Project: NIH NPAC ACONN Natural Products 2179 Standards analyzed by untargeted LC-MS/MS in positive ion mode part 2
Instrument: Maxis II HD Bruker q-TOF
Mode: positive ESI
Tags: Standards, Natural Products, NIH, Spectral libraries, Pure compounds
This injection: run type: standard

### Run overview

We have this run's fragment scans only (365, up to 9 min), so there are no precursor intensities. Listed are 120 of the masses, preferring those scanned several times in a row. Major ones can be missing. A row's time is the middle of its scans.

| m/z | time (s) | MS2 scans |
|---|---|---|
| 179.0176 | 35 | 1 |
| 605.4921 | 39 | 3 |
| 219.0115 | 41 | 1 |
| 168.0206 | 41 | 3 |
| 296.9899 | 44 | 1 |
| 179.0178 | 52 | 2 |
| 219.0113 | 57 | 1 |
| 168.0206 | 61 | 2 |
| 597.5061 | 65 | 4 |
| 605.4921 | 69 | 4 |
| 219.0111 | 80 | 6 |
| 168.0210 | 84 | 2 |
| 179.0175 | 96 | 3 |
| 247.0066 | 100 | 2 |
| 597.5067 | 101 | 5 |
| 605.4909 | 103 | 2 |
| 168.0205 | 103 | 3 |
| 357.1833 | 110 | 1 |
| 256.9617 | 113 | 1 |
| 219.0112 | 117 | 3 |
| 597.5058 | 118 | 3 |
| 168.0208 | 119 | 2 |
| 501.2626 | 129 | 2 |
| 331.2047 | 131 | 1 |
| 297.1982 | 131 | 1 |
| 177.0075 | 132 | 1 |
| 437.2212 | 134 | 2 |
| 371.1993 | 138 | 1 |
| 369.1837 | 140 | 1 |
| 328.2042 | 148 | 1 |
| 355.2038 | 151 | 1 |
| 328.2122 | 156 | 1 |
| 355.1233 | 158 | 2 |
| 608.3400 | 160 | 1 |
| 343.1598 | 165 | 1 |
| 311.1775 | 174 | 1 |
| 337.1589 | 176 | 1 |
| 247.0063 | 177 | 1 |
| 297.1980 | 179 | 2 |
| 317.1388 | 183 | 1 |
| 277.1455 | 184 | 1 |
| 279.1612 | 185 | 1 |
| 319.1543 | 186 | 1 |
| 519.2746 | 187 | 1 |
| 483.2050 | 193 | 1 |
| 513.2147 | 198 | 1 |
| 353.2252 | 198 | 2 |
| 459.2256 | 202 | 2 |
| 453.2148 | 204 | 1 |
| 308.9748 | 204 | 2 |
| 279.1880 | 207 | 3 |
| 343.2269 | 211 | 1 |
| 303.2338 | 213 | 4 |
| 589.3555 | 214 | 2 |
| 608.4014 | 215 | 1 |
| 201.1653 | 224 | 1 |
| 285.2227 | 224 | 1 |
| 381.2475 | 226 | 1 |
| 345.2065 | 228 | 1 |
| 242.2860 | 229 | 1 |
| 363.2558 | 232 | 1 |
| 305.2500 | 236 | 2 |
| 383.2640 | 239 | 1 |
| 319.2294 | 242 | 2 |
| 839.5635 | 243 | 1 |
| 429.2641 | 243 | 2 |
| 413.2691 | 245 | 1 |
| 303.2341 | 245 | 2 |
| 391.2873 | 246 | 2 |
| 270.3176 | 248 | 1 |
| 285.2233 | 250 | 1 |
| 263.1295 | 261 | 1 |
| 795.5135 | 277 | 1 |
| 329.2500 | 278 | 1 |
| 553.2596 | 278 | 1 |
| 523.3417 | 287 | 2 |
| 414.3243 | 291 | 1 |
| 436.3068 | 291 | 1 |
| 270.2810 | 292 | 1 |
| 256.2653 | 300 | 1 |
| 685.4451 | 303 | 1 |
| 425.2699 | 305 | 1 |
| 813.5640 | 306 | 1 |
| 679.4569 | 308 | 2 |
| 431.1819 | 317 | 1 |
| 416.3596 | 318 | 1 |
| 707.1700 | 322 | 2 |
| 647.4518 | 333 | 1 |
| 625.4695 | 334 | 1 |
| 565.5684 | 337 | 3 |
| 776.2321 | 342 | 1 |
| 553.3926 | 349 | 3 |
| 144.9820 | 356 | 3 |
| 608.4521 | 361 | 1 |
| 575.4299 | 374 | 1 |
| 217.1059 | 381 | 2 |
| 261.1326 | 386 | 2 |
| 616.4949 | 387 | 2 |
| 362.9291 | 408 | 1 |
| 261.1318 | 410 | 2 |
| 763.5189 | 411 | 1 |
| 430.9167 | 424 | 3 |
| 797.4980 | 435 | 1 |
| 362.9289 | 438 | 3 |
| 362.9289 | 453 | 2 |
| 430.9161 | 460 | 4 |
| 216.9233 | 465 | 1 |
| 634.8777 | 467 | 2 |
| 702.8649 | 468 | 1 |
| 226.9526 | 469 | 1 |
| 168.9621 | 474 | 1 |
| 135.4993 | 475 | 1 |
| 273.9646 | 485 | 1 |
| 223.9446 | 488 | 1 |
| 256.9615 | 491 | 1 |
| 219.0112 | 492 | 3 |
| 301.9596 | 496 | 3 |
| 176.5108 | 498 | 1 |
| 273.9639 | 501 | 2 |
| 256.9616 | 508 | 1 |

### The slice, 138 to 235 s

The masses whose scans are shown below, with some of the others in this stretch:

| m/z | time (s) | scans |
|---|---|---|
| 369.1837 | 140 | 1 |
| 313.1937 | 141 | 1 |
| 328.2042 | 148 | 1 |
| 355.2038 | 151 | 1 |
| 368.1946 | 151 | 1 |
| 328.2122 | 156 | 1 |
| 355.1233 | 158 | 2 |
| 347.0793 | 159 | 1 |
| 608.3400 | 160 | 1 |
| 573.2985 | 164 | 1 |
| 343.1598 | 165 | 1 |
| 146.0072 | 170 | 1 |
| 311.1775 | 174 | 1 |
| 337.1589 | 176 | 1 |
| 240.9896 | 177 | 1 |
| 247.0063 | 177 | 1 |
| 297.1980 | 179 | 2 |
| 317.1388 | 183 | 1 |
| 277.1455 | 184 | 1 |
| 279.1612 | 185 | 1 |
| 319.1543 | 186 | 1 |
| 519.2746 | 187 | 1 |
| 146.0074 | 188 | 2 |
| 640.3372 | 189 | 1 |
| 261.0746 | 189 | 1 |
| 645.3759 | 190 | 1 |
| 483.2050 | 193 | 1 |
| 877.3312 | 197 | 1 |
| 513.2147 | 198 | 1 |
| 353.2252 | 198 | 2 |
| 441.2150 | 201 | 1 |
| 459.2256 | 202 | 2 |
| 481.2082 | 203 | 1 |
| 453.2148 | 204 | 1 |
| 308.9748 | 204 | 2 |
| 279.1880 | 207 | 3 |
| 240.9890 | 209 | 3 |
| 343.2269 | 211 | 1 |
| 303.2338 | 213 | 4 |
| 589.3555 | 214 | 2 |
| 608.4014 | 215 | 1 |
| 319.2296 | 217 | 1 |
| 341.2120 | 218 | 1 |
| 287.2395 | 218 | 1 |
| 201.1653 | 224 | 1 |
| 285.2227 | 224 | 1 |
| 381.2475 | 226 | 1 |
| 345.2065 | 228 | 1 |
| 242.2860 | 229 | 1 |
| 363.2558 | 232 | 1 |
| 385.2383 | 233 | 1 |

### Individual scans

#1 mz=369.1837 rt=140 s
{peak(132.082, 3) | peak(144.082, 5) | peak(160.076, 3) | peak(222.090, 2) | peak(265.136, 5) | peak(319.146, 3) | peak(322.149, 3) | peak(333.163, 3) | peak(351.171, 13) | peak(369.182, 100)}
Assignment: Mass differences fit H2O to 351.171, 2 H2O to 333.163. Peaks explained: 351.171 C21H23N2O3+, 319.146 C20H19N2O2+, 265.136 C17H17N2O+, 160.076 C10H10NO+, 144.082 C10H10N+, 132.082 C9H10N+. [M+H]+ of C21H24N2O4, probably 2,7-dihydroxyapogeissoschizine, CC=C1CN2CCC3(O)c4ccccc4N4C=C(C(=O)OC)C1CC2C43O. Estimated probability 0.75.
Chance of each structure for C21H24N2O4 [M+H]+:
  0.75 2,7-dihydroxyapogeissoschizine, CC=C1CN2CCC3(O)c4ccccc4N4C=C(C(=O)OC)C1CC2C43O
  0.25 none of these

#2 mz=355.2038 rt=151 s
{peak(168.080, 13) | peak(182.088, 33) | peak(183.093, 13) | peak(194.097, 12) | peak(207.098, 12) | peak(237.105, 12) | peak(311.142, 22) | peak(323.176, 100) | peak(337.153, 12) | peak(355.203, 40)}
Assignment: Mass differences fit CH4O to 323.176. Fragments: 323.176 C20H23N2O2+, 311.142 C18H19N2O3+, 194.097 C14H12N+, 168.080 C12H10N+. Tentative composition C21H27N2O3+. Estimated probability 0.82.

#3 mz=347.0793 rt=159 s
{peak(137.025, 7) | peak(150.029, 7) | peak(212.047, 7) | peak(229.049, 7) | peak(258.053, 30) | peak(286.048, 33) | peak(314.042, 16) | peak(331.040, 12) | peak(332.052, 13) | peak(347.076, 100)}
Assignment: Fragment formulas: 229.049 C13H9O4+, 137.025 C7H5O3+. Likely formula C17H14O8 ([M+H]+, ion C17H15O8+). Estimated probability 0.95.

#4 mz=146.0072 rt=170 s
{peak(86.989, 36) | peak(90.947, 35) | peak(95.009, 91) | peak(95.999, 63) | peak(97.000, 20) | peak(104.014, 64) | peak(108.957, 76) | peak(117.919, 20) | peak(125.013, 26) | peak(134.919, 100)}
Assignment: Likely inorganic or metal-containing ion. A better scan would help confirm this. Estimated probability 0.76.

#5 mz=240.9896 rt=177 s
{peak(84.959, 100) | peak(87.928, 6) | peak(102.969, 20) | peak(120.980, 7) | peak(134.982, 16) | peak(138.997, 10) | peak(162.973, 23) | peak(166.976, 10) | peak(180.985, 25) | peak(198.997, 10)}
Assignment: Likely inorganic or metal-containing ion. Estimated probability 0.80.

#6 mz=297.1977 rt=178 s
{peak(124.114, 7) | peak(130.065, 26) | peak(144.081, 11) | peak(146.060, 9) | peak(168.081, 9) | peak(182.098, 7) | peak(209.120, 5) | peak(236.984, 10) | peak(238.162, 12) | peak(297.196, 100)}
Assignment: Assigned product ions: 238.162 C17H20N+, 182.098 C13H12N+, 168.081 C12H10N+, 146.060 C9H8NO+, 144.081 C10H10N+, 130.065 C9H8N+. Ion formula C19H25N2O+; adduct and structure open. Estimated probability 0.92.

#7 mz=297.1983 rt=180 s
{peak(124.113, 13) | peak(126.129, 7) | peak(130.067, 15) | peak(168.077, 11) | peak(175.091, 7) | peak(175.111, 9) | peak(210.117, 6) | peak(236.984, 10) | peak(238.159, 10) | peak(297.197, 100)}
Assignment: Tentative composition C19H25N2O+. A better scan would help confirm this. Estimated probability 0.89.

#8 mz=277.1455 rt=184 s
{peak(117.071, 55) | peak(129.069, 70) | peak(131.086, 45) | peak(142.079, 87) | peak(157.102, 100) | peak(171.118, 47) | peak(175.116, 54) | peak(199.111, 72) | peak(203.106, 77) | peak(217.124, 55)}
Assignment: Mass differences fit C2H4O2 to 217.124, C6H10O4 to 131.086. Assigned product ions: 217.124 C14H17O2+, 203.106 C13H15O2+, 199.111 C14H15O+, 157.102 C12H13+, 129.069 C10H9+, 117.071 C9H9+. Likely formula C16H20O4 ([M+H]+, ion C16H21O4+). Estimated probability 0.82.

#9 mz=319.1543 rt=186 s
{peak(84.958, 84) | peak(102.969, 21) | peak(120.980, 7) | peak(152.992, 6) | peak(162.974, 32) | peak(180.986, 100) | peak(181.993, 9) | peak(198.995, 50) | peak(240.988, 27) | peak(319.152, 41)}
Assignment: Tentative composition C16H24NaO5+. A better scan would help confirm this. Much of the strong signal is not assigned to this ion.

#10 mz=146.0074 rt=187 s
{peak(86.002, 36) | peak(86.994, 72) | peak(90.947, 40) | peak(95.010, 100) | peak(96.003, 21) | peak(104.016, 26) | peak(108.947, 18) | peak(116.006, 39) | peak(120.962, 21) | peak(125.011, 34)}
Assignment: Likely inorganic or metal-containing ion. A better scan would help confirm this. Estimated probability 0.68.

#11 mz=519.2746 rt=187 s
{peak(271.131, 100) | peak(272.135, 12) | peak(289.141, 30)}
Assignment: Ion formula C30H40NaO6+; adduct and structure open. Estimated probability 0.99.

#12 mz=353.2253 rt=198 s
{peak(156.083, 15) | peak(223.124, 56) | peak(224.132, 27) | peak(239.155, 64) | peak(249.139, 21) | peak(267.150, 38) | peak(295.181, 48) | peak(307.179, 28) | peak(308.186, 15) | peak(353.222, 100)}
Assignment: Peaks explained: 239.155 C16H19N2+, 223.124 C15H15N2+. Tentative composition C22H29N2O2+. Estimated probability 0.51.

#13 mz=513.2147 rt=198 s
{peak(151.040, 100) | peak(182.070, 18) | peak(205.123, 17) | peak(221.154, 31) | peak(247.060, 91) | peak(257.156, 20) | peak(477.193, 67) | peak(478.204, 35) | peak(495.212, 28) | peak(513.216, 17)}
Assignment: Mass differences fit 2 H2O to 477.193. Likely formula C29H28N4O5 ([M+H]+, ion C29H29N4O5+). Estimated probability 0.92. Likely class: Carboxylic acids and derivatives. A better scan would help confirm this.

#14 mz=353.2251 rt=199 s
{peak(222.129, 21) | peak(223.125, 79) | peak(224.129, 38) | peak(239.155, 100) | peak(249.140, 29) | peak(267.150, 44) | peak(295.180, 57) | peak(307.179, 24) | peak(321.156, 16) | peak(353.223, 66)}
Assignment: Assigned ions: 295.180 C19H23N2O+, 267.150 C17H19N2O+, 239.155 C16H19N2+, 223.125 C15H15N2+. Tentative composition C22H29N2O2+. Estimated probability 0.51.

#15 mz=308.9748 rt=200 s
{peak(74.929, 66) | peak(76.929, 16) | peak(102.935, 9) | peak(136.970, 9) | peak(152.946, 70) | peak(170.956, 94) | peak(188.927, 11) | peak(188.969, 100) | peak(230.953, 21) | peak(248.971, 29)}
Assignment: Likely inorganic or metal-containing ion. Estimated probability 0.80.

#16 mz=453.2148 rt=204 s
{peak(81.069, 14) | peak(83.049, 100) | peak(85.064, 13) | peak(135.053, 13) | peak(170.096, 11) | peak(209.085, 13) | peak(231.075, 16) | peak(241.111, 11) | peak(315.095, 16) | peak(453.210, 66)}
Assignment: [M+H]+ of C23H32O9; best candidate, uncertain: CCCC=CC=CCCc1cc(O)c(C2OC(CO)C(O)C(O)C2O)c(O)c1C(=O)OC. Another ion of the same compound would help confirm this. Estimated probability 0.55.

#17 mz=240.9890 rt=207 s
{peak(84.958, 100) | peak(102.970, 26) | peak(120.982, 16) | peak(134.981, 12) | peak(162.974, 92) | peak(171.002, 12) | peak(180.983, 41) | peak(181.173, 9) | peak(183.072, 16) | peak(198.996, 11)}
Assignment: Likely inorganic or metal-containing ion. Estimated probability 0.80.

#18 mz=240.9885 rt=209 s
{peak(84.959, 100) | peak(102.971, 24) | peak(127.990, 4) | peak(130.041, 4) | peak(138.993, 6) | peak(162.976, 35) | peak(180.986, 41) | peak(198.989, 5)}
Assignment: Likely inorganic or metal-containing ion. Estimated probability 0.80.

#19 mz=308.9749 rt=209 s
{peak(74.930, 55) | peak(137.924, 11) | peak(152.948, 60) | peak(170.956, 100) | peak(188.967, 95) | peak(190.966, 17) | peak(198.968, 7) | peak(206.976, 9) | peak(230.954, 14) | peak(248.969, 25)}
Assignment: Likely inorganic or metal-containing ion. Estimated probability 0.80.

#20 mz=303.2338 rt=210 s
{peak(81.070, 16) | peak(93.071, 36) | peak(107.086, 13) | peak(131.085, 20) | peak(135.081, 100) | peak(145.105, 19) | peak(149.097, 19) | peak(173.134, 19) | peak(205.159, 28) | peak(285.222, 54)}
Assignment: Assigned product ions: 285.222 C20H29O+, 135.081 C9H11O+. Ion formula C20H31O2+; adduct and structure open. Estimated probability 0.99.

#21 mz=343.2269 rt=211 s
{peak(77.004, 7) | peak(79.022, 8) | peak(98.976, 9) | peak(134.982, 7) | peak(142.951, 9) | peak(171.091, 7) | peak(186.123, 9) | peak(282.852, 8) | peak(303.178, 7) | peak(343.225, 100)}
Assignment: Tentative composition C20H32NaO3+. Another ion of the same compound would help confirm this.

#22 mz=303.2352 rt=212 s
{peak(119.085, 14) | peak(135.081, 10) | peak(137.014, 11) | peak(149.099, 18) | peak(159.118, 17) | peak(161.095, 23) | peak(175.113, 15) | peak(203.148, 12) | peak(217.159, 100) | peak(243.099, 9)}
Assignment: Ion formula C20H31O2+; adduct and structure open. A better scan would help confirm this. Estimated probability 0.95.

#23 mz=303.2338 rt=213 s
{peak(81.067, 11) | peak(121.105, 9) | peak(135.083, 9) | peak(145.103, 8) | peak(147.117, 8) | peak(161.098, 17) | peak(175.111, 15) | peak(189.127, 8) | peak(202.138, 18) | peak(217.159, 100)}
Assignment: Tentative composition C20H31O2+. Estimated probability 0.68.

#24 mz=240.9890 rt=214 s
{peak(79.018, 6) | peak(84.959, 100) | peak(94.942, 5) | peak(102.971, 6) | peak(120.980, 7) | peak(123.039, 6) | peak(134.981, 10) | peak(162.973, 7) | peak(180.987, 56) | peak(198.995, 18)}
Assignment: Likely inorganic or metal-containing ion. A better scan would help confirm this. Estimated probability 0.62.

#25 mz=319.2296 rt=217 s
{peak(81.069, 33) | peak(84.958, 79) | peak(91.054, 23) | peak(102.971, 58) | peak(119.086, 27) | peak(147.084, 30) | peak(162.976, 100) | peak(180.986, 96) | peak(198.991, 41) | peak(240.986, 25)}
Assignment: Assigned product ions: 119.086 C9H11+, 91.054 C7H7+, 81.069 C6H9+. Tentative composition C20H31O3+. Much of the strong signal is not assigned to this ion.

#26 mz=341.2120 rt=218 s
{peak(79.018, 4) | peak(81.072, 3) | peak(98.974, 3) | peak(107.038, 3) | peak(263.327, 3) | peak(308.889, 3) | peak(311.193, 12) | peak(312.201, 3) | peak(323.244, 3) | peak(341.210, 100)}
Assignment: Tentative composition C20H30NaO3+. A better scan would help confirm this.

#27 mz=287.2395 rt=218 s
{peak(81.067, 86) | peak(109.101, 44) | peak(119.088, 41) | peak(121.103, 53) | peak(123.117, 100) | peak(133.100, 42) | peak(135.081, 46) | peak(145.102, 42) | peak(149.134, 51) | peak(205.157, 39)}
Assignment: Fragment formulas: 149.134 C11H17+, 123.117 C9H15+, 121.103 C9H13+. Ion formula C20H31O+; adduct and structure open. Estimated probability 0.93. Likely class: Prenol lipids.

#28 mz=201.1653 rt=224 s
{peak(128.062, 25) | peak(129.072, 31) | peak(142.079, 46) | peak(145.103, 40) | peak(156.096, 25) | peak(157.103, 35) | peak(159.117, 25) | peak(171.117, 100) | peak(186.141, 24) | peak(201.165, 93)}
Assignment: Assigned product ions: 171.117 C13H15+, 145.103 C11H13+. Ion formula C15H21+; adduct and structure open. Estimated probability 1.00.

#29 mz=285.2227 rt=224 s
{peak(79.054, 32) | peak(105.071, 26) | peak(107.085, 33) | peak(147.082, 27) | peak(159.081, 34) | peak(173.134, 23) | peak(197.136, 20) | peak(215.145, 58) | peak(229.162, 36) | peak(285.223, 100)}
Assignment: Mass differences fit C4H8 to 229.162. Tentative composition C20H29O+. A better scan would help confirm this. Estimated probability 0.64.

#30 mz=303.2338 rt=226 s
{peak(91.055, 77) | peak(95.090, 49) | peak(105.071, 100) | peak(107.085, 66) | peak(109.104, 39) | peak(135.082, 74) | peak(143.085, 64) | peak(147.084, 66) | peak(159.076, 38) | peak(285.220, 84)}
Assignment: Assigned product ions: 285.220 C20H29O+, 143.085 C11H11+, 135.082 C9H11O+, 107.085 C8H11+, 105.071 C8H9+, 91.055 C7H7+. Ion formula C20H31O2+; adduct and structure open. Estimated probability 0.98.

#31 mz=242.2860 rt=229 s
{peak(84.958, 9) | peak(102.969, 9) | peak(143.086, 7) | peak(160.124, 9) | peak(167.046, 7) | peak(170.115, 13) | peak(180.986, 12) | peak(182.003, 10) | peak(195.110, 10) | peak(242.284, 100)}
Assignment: Tentative composition C16H36N+. A better scan would help confirm this.

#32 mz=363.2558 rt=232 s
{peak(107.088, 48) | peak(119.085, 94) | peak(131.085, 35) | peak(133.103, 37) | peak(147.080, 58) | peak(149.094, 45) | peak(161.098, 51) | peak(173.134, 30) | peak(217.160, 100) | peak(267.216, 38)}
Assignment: Peaks explained: 217.160 C15H21O+, 161.098 C11H13O+, 147.080 C10H11O+, 119.085 C9H11+. Tentative composition C22H35O4+. Estimated probability 0.82.

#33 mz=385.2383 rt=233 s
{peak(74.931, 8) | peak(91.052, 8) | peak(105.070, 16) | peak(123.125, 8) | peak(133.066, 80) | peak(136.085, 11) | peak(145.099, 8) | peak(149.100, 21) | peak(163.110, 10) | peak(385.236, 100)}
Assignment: Tentative composition C22H34NaO4+. Another ion of the same compound would help confirm this. Estimated probability 0.80.

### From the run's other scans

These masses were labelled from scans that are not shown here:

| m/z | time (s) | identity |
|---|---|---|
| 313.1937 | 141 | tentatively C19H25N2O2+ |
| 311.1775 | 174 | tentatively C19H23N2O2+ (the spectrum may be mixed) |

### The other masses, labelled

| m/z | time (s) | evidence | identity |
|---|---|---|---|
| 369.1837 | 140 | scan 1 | likely 2,7-dihydroxyapogeissoschizine, C21H24N2O4 [M+H]+ |
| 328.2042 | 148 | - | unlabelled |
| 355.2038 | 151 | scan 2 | tentatively C21H27N2O3+ |
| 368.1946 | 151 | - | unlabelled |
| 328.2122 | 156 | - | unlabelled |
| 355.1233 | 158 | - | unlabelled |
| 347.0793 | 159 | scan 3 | probably C17H14O8 [M+H]+ |
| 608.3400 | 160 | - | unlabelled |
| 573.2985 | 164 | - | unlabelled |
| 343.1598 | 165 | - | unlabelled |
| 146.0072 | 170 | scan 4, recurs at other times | probably an inorganic or metal-containing ion (perhaps background, or a peak's tail) |
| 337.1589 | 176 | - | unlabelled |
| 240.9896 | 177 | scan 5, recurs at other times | probably an inorganic or metal-containing ion (perhaps background, or a peak's tail) |
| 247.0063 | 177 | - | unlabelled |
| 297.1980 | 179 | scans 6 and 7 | C19H25N2O+ |
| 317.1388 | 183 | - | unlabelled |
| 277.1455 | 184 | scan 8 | probably C16H20O4 [M+H]+ |
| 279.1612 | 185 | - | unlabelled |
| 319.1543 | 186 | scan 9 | tentatively C16H24NaO5+ (the spectrum may be mixed) |
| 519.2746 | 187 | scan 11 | C30H40NaO6+ |
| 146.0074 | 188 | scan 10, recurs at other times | probably an inorganic or metal-containing ion (perhaps background, or a peak's tail) |
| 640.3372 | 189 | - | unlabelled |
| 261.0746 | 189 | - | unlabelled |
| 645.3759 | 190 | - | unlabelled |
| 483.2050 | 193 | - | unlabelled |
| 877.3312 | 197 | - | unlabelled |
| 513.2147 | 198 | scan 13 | probably C29H28N4O5 [M+H]+ |
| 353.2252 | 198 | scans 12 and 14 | tentatively C22H29N2O2+ |
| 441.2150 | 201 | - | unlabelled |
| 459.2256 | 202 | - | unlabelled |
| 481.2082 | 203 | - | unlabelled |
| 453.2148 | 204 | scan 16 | tentatively CCCC=CC=CCCc1cc(O)c(C2OC(CO)C(O)C(O)C2O)c(O)c1C(=O)OC, C23H32O9 [M+H]+ |
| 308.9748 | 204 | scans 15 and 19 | probably an inorganic or metal-containing ion |
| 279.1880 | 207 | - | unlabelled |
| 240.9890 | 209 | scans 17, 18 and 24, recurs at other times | probably an inorganic or metal-containing ion (perhaps background, or a peak's tail) |
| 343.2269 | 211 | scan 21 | tentatively C20H32NaO3+ |
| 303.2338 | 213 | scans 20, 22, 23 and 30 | C20H31O2+ |
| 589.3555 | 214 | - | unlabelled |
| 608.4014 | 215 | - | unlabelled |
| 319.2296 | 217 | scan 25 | tentatively C20H31O3+ (the spectrum may be mixed) |
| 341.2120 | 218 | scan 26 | tentatively C20H30NaO3+ |
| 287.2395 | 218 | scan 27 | C20H31O+ |
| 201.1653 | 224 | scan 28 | C15H21+ |
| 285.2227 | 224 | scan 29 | tentatively C20H29O+ |
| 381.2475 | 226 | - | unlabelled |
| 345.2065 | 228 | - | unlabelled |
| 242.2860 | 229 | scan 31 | tentatively C16H36N+ |
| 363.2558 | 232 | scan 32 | tentatively C22H35O4+ |
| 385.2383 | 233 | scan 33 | tentatively C22H34NaO4+ |